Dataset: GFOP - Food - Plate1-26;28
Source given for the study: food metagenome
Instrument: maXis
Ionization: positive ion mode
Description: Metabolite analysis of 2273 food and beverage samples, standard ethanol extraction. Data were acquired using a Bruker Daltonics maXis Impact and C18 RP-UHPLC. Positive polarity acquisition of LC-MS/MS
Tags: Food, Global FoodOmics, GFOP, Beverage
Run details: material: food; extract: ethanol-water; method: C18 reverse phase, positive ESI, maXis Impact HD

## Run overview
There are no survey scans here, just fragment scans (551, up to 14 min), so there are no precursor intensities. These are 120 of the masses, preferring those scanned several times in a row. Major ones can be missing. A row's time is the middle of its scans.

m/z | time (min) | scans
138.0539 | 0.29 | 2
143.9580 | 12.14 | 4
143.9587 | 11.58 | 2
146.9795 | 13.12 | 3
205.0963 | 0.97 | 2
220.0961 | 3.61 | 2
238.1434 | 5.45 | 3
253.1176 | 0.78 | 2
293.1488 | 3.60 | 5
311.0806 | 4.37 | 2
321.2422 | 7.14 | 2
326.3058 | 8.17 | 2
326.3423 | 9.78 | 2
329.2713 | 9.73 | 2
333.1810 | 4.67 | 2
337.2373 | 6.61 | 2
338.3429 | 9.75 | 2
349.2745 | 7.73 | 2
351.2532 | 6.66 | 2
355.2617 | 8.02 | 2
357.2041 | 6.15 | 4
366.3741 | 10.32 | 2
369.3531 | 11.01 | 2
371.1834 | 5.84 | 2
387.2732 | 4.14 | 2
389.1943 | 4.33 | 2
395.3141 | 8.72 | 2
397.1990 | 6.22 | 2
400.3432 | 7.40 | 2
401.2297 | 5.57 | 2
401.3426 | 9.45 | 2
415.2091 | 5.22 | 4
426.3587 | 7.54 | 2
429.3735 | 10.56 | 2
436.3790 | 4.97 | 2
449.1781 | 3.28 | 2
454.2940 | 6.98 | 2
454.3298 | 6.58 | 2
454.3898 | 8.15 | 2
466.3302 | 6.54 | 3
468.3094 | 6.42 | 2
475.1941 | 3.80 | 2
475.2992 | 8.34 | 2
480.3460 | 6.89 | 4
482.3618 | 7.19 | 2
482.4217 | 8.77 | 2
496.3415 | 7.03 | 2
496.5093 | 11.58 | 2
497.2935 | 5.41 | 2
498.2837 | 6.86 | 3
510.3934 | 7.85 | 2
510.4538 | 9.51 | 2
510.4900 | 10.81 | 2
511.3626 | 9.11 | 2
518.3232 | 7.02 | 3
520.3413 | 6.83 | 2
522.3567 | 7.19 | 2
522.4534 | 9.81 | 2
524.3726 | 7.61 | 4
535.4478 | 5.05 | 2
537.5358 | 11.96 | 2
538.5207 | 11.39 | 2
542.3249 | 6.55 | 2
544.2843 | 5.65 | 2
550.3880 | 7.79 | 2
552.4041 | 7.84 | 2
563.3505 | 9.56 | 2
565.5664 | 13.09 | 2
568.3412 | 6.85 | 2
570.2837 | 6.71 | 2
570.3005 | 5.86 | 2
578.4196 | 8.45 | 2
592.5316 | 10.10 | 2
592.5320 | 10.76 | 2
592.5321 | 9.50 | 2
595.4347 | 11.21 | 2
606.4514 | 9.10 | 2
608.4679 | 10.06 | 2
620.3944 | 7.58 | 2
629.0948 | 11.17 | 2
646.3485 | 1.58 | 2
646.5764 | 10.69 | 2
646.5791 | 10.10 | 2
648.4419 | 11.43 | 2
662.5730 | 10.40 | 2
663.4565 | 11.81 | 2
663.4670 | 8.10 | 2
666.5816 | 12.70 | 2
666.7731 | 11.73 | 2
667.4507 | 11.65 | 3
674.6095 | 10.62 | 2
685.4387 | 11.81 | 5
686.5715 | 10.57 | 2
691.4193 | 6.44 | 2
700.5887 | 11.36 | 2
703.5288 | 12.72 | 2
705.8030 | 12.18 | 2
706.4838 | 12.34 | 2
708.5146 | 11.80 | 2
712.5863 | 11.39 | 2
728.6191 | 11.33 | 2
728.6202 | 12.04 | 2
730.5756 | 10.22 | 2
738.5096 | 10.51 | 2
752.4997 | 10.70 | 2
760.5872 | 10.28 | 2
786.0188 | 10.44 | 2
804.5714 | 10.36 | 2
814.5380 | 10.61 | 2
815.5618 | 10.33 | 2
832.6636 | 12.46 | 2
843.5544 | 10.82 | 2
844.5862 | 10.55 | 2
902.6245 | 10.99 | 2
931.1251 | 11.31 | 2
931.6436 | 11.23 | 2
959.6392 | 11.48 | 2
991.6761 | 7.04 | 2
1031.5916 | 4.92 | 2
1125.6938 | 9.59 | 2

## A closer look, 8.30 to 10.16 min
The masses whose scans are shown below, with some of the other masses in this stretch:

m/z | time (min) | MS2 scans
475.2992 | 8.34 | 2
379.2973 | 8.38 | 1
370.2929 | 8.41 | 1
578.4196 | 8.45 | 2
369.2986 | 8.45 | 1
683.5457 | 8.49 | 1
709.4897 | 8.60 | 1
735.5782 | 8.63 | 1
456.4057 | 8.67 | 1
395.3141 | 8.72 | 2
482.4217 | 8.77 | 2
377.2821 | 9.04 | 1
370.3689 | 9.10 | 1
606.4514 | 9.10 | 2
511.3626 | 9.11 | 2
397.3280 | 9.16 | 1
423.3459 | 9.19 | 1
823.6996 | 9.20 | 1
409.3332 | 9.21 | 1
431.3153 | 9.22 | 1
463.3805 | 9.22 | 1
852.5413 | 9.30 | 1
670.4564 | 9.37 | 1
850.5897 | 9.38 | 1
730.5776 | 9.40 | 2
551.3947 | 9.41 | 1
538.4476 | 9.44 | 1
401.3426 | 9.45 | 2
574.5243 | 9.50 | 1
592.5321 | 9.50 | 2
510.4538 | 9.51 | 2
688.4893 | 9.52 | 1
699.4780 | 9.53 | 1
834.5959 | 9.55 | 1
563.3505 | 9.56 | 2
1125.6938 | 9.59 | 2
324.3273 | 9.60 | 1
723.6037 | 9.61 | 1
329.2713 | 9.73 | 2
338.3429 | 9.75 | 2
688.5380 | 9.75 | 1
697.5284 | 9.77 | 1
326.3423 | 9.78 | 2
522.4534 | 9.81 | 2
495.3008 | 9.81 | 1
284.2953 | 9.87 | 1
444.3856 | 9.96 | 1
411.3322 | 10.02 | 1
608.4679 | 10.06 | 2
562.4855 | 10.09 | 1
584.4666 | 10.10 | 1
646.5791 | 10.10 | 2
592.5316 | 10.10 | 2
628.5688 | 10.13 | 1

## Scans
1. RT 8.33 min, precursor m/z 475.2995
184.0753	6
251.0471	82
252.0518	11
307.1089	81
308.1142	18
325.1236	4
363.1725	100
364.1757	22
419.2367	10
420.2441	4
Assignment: Ion C28H44O4P+, likely [M+H]+ of C28H43O4P; structure open. (p = 0.90). Class: Organic phosphoric acids and derivatives.
Fragment ions: 363.1725 C20H28O4P+; 307.1089 C16H20O4P+

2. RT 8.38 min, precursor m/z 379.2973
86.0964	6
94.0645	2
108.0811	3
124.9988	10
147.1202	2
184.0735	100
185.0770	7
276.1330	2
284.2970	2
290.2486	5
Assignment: Fragments with one fitting formula: 86.0964 C5H12N+. Tentative formulas, best first: C20H44O4P+ 0.18. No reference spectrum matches.

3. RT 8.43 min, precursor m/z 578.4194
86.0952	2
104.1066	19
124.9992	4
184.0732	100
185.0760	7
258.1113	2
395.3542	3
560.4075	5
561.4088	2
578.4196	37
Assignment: Lipid: LPC 22:1 (C30H60NO7P, [M+H]+).
Fragment ions: 578.4196 C30H61NO7P+ (precursor); 560.4075 C30H59NO6P+ (loss of H2O); 124.9992 C2H6O4P+; 104.1066 C5H14NO+

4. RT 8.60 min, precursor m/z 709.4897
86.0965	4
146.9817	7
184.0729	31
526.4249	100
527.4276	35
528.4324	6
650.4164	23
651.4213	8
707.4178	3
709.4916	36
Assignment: Likely the lipid SM 32:3;O3 (C37H71N2O7P, [M+Na]+). (p = 0.73).
Fragment ions: 709.4916 C37H71N2NaO7P+ (precursor); 650.4164 C34H62NNaO7P+ (loss of C3H9N); 526.4249 C34H56NO3+; 146.9817 C2H5NaO4P+; 86.0965 C5H12N+

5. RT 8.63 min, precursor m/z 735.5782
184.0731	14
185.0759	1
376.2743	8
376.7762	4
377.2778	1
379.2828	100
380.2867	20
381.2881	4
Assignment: Composition C42H80NaO8+; not identified further. (p = 0.95) Class: Glycerolipids.

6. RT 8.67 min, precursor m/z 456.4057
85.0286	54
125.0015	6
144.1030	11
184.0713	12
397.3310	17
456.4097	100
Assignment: Precursor loses C3H9N to 397.3310. Tentative formulas, best first: C27H54NO4+ 0.70. Assuming C27H54NO4+: peaks explained: 397.3310 C24H45O4+, 85.0286 C4H5O2+. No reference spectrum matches.

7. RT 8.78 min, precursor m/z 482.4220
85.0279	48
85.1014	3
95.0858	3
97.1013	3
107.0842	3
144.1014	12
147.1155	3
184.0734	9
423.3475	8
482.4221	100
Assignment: Lipid: CAR 22:1 (C29H55NO4, [M+H]+).
Fragment ions: 482.4221 C29H56NO4+ (precursor); 423.3475 C26H47O4+ (loss of C3H9N); 147.1155 C11H15+; 144.1014 C7H14NO2+; 107.0842 C8H11+; 97.1013 C7H13+; 95.0858 C7H11+; 85.1014 C6H13+; 85.0279 C4H5O2+

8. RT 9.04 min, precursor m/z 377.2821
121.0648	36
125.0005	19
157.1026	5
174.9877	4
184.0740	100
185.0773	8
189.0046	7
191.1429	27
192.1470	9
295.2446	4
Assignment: Fragments with one fitting formula: 121.0648 C8H9O+. Tentative formulas, best first: C22H37N2O3+ 0.12. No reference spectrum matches.

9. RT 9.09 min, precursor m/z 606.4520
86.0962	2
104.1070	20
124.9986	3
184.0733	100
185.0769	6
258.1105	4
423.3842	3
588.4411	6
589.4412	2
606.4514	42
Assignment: Lipid: LPC 24:1 (C32H64NO7P, [M+H]+).
Fragment ions: 104.1070 C5H14NO+

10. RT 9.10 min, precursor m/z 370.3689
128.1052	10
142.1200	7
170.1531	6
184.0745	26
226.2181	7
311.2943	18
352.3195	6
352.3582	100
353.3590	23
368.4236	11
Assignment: Ion C23H48NO2+, likely [M+H]+ of C23H47NO2; structure open. (p = 0.91).
Fragment ions: 352.3582 C23H46NO+ (loss of H2O); 311.2943 C20H39O2+ (loss of C3H9N); 170.1531 C10H20NO+

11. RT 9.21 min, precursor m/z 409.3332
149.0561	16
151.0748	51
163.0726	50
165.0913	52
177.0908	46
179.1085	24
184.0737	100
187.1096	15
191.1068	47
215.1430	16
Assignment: Fragments with one fitting formula: 165.0913 C10H13O2+. Formula: undetermined. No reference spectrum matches.

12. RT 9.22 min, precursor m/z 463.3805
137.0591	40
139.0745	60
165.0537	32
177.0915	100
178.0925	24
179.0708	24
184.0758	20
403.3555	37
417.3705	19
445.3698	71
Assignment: Ion C29H51O4+, likely [M+H]+ of C29H50O4; structure open. (p = 0.75).
Candidates for C29H50O4 [M+H]+, with the chance of each: 0.08 Alpha-Tocospiro A, CC(=O)C1(O)C(C)=C(C)C(=O)C12CCC(C)(CCCC(C)CCCC(C)CCCC(C)C)O2; 0.04 CC(=O)C12OC(C)(CCCC(C)CCCC(C)CCCC(C)C)CCC1(O)C(=O)C(C)=C2C; 0.04 CC1=C2CCC(C)(CCCC(C)CCCC(C)CCCC(C)C)OC23OC3(C)C(C)(O)C1=O; 0.03 CC1=C(C)C(=O)C2(CCC(C)(O)CCCC(C)CCCC(C)CCCC(C)C)OC2(C)C1=O; 0.81 not listed
Fragment ions: 417.3705 C28H49O2+ (loss of CH2O2); 403.3555 C27H47O2+ (loss of C2H4O2); 177.0915 C11H13O2+; 165.0537 C9H9O3+; 139.0745 C8H11O2+; 137.0591 C8H9O2+

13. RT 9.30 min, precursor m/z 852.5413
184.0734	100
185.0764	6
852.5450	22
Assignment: Ion formula probably C46H79NO11P+. (p = 0.81) Class: Glycerophospholipids.

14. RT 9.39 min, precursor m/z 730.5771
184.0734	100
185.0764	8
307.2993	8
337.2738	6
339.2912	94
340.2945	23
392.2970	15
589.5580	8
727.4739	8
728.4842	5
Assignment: Composition C41H81NO7P+; not identified further. (p = 0.99). Class: Glycerophospholipids.
Fragment ions: 339.2912 C24H37N+•; 337.2738 C21H37O3+; 307.2993 C21H39O+

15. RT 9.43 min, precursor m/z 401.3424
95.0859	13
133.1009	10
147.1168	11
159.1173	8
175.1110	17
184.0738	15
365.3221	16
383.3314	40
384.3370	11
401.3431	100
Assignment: Precursor loses H2O to 383.3314. Fragments with one fitting formula: 147.1168 C11H15+, 133.1009 C10H13+, 95.0859 C7H11+. Formula: undetermined. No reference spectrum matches.

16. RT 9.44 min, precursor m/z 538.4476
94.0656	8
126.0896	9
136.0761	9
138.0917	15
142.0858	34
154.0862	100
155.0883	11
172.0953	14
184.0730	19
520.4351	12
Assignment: Ion formula probably C32H60NO5+. (p = 0.56).
Fragment ions: 520.4351 C32H58NO4+ (loss of H2O); 172.0953 C8H14NO3+; 154.0862 C8H12NO2+; 142.0858 C7H12NO2+; 138.0917 C8H12NO+; 136.0761 C8H10NO+; 94.0656 C6H8N+

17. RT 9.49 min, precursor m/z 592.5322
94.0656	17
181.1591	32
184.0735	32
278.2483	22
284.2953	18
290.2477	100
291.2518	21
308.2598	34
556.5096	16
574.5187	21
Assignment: Precursor loses H2O to 574.5187, 2 H2O to 556.5096. Fragments with one fitting formula: 94.0656 C6H8N+. Formula: undetermined. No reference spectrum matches.

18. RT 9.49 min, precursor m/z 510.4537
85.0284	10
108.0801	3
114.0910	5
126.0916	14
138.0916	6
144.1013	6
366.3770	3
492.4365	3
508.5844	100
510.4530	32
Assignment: Ion formula probably C31H60NO4+. Much of the strong signal is not assigned to this ion.

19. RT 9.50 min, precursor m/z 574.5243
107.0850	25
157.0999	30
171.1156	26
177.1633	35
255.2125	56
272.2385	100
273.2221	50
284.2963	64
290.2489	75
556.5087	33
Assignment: Precursor loses H2O to 556.5087. Fragments with one fitting formula: 171.1156 C13H15+, 157.0999 C12H13+, 107.0850 C8H11+. Formula: undetermined. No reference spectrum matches.

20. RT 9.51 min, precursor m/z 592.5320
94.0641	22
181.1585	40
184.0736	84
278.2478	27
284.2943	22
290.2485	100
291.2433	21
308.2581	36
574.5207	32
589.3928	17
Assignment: Precursor loses H2O to 574.5207. Fragments with one fitting formula: 94.0641 C6H8N+. Formula: undetermined. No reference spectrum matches.

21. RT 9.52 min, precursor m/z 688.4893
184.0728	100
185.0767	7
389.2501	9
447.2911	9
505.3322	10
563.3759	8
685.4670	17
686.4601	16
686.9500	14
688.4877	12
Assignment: Precursor ion composition C37H71NO8P+; no structure assigned.

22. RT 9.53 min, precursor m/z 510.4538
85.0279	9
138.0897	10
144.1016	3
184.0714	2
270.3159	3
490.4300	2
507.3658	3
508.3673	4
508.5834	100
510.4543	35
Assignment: Ion formula probably C31H60NO4+. Much of the strong signal is not assigned to this ion.

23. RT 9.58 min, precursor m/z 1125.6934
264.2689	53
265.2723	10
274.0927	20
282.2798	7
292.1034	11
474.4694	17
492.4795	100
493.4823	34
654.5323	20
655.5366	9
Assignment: Composition C55H101N2O21+; not identified further. (p = 0.98). Class: Sphingolipids.
Fragment ions: 654.5323 C41H70N2O4+•; 292.1034 C11H18NO8+; 282.2798 C18H36NO+; 274.0927 C11H16NO7+; 264.2689 C18H34N+

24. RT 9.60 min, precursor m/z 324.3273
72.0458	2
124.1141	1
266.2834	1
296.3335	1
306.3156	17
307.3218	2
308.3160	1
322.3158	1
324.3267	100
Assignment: Ion C21H42NO+, likely [M+H]+ of C21H41NO; structure open. (p = 0.76).
Fragment ions: 324.3267 C21H42NO+ (precursor); 306.3156 C21H40N+ (loss of H2O)

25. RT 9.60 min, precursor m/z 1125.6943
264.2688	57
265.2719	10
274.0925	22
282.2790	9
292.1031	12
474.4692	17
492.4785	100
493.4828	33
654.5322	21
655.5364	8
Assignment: Tentatively GM3 d18:1/14:0, CCCCCCCCCCCCCC=CC(O)C(COC1OC(CO)C(OC2OC(CO)C(O)C(OC3(C(=O)O)CC(O)C(NC(C)=O)C(C(O)C(O)CO)O3)C2O)C(O)C1O)NC(=O)CCCCCCCCCCCCC or a related isomer (C55H100N2O21, [M+H]+). (p = 0.53). Class: Sphingolipids.
Fragment ions: 492.4785 C32H62NO2+; 292.1031 C11H18NO8+; 282.2790 C18H36NO+; 274.0925 C11H16NO7+; 264.2688 C18H34N+

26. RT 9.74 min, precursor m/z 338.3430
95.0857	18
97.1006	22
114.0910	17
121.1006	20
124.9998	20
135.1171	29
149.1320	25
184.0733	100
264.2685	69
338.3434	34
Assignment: Fragments with one fitting formula: 135.1171 C10H15+, 121.1006 C9H13+, 97.1006 C7H13+, 95.0857 C7H11+. Formula: undetermined. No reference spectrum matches.

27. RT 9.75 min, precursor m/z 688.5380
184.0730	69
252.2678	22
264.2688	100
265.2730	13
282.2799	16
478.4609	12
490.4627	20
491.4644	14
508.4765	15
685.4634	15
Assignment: Formula: undetermined. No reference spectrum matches. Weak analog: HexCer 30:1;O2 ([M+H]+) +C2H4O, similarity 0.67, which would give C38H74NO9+.

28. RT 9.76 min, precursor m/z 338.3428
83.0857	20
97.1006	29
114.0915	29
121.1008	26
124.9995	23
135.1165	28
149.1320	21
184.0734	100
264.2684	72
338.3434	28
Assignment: Fragments with one fitting formula: 135.1165 C10H15+, 121.1008 C9H13+, 114.0915 C6H12NO+, 97.1006 C7H13+, 83.0857 C6H11+. Formula: undetermined. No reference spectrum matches.

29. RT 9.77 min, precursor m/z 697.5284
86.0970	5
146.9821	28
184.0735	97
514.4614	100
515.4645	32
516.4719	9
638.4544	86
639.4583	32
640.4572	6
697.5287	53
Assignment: Precursor loses C3H9N to 638.4544. Fragments with one fitting formula: 86.0970 C5H12N+. Formula: undetermined. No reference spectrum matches.

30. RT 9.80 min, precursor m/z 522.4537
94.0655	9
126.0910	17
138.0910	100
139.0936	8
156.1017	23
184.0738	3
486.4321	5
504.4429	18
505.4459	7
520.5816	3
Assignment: Ion formula probably C32H60NO4+. (p = 0.75).
Fragment ions: 156.1017 C8H14NO2+; 138.0910 C8H12NO+; 126.0910 C7H12NO+; 94.0655 C6H8N+

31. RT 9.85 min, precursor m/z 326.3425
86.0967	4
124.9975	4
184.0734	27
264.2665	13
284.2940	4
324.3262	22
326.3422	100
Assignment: Precursor loses C3H6 to 284.2940. Fragments with one fitting formula: 86.0967 C5H12N+. Formula: undetermined. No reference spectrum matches.

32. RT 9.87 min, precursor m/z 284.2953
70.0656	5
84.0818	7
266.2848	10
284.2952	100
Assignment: Ion C18H38NO+, likely [M+H]+ of C18H37NO; structure open. (p = 0.99).
Fragment ions: 284.2952 C18H38NO+ (precursor); 266.2848 C18H36N+ (loss of H2O); 70.0656 C4H8N+

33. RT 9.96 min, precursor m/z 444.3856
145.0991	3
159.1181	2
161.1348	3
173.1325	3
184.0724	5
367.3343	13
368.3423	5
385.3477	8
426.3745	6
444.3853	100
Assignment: Precursor loses H2O to 426.3745. Fragments with one fitting formula: 173.1325 C13H17+. Formula: undetermined. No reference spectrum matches.

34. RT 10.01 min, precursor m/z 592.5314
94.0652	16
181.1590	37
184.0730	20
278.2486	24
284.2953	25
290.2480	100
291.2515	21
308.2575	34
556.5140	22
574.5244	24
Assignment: Likely the lipid Cer 37:3;O3 (C37H69NO4, [M+H]+). (p = 0.70).
Fragment ions: 308.2575 C19H34NO2+; 290.2480 C19H32NO+; 284.2953 C18H38NO+; 278.2486 C18H32NO+; 181.1590 C12H21O+; 94.0652 C6H8N+

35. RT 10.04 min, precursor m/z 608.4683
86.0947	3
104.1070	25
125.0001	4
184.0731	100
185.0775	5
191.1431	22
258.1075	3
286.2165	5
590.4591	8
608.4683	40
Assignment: lysophosphatidylcholine; LPC 24:0; C32H66NO7P; [M+H]+.
Fragment ions: 608.4683 C32H67NO7P+ (precursor); 286.2165 C19H28NO+; 191.1431 C13H19O+; 104.1070 C5H14NO+

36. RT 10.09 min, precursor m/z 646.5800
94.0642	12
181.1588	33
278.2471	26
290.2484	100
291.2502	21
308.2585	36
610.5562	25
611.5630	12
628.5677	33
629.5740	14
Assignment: A weak lead: Cer 41:4;O3, C41H75NO4, [M+H]+. (p = 0.54).
Fragment ions: 628.5677 C41H74NO3+ (loss of H2O); 611.5630 C41H73NO2+•; 610.5562 C41H72NO2+ (loss of 2 H2O); 308.2585 C19H34NO2+; 290.2484 C19H32NO+; 278.2471 C18H32NO+; 181.1588 C12H21O+; 94.0642 C6H8N+

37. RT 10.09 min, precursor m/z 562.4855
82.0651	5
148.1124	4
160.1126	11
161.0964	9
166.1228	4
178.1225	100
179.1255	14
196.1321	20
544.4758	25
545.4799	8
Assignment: A weak lead: Cer 35:4;O3, C35H63NO4, [M+H]+. (p = 0.66).
Fragment ions: 196.1321 C11H18NO2+; 178.1225 C11H16NO+; 166.1228 C10H16NO+; 161.0964 C11H13O+; 82.0651 C5H8N+

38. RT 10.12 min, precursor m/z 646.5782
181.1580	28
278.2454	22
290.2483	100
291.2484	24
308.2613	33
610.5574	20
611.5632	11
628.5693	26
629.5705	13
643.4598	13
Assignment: A weak lead: Cer 41:4;O3, C41H75NO4, [M+H]+. (p = 0.54).
Fragment ions: 611.5632 C41H73NO2+•; 610.5574 C41H72NO2+ (loss of 2 H2O); 290.2483 C19H32NO+; 278.2454 C18H32NO+; 181.1580 C12H21O+

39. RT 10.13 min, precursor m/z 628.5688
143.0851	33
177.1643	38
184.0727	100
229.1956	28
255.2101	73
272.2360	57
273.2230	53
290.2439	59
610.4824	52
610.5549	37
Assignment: Elutes with scan 36, and the two masses fit one molecule, C41H75NO4, as [M+H]+ there and [M+H-H2O]+ here. From this scan alone: Precursor loses H2O to 610.5549. Fragments with one fitting formula: 143.0851 C11H11+. Formula: undetermined. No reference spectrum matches.

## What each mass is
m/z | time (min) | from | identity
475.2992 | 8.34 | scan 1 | probably C28H43O4P [M+H]+
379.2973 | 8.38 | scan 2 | not assigned
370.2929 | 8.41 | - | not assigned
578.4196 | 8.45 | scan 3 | LPC 22:1, C30H60NO7P [M+H]+
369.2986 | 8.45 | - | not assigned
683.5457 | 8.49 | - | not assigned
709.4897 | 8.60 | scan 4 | likely SM 32:3;O3, C37H71N2O7P [M+Na]+
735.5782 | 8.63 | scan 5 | C42H80NaO8+
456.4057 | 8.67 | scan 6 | not assigned
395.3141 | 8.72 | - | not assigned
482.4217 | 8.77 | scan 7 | CAR 22:1, C29H55NO4 [M+H]+
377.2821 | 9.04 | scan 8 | not assigned
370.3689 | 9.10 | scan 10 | probably C23H47NO2 [M+H]+
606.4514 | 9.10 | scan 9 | LPC 24:1, C32H64NO7P [M+H]+
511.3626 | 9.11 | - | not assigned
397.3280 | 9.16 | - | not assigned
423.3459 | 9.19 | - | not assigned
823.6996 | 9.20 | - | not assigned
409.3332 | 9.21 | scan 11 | not assigned
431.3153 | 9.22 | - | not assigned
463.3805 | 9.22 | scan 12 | probably C29H50O4 [M+H]+
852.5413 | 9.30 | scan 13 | tentatively C46H79NO11P+
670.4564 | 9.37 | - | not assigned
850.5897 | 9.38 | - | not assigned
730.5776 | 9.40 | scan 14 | C41H81NO7P+
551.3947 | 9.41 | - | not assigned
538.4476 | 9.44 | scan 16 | tentatively C32H60NO5+
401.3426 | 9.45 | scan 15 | not assigned
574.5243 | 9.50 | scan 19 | not assigned
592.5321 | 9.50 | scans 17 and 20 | not assigned
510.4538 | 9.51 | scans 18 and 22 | tentatively C31H60NO4+ (the spectrum may be mixed)
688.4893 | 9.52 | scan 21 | C37H71NO8P+
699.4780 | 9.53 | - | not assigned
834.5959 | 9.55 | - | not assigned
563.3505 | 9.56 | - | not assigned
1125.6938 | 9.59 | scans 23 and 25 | tentatively GM3 d18:1/14:0 or an isomer, C55H100N2O21 [M+H]+
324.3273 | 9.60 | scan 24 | probably C21H41NO [M+H]+
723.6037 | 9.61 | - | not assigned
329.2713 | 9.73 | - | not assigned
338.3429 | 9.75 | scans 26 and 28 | not assigned
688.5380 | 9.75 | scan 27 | not assigned
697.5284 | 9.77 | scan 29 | not assigned
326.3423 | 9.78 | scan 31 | not assigned
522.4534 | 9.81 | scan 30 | tentatively C32H60NO4+
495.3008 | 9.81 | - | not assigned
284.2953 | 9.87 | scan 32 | probably C18H37NO [M+H]+
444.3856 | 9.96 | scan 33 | not assigned
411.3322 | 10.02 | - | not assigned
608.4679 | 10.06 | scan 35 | LPC 24:0, C32H66NO7P [M+H]+
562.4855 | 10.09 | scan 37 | tentatively Cer 35:4;O3, C35H63NO4 [M+H]+
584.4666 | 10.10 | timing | probably [M+Na]+ of the molecule that gives 562.4855 (tentatively Cer 35:4;O3)
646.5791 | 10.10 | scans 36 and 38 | tentatively Cer 41:4;O3, C41H75NO4 [M+H]+
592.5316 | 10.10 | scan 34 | likely Cer 37:3;O3, C37H69NO4 [M+H]+
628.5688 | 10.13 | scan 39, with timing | probably [M+H-H2O]+ of the molecule that gives 646.5791 (tentatively Cer 41:4;O3)

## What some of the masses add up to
- At 10.09 min, 2 masses probably come from one molecule, tentatively Cer 35:4;O3 (C35H63NO4): 562.4855 [M+H]+ and 584.4666 [M+Na]+.
- At 10.10 min, 2 masses probably come from one molecule, tentatively Cer 41:4;O3 (C41H75NO4): 646.5791 [M+H]+ and 628.5688 [M+H-H2O]+.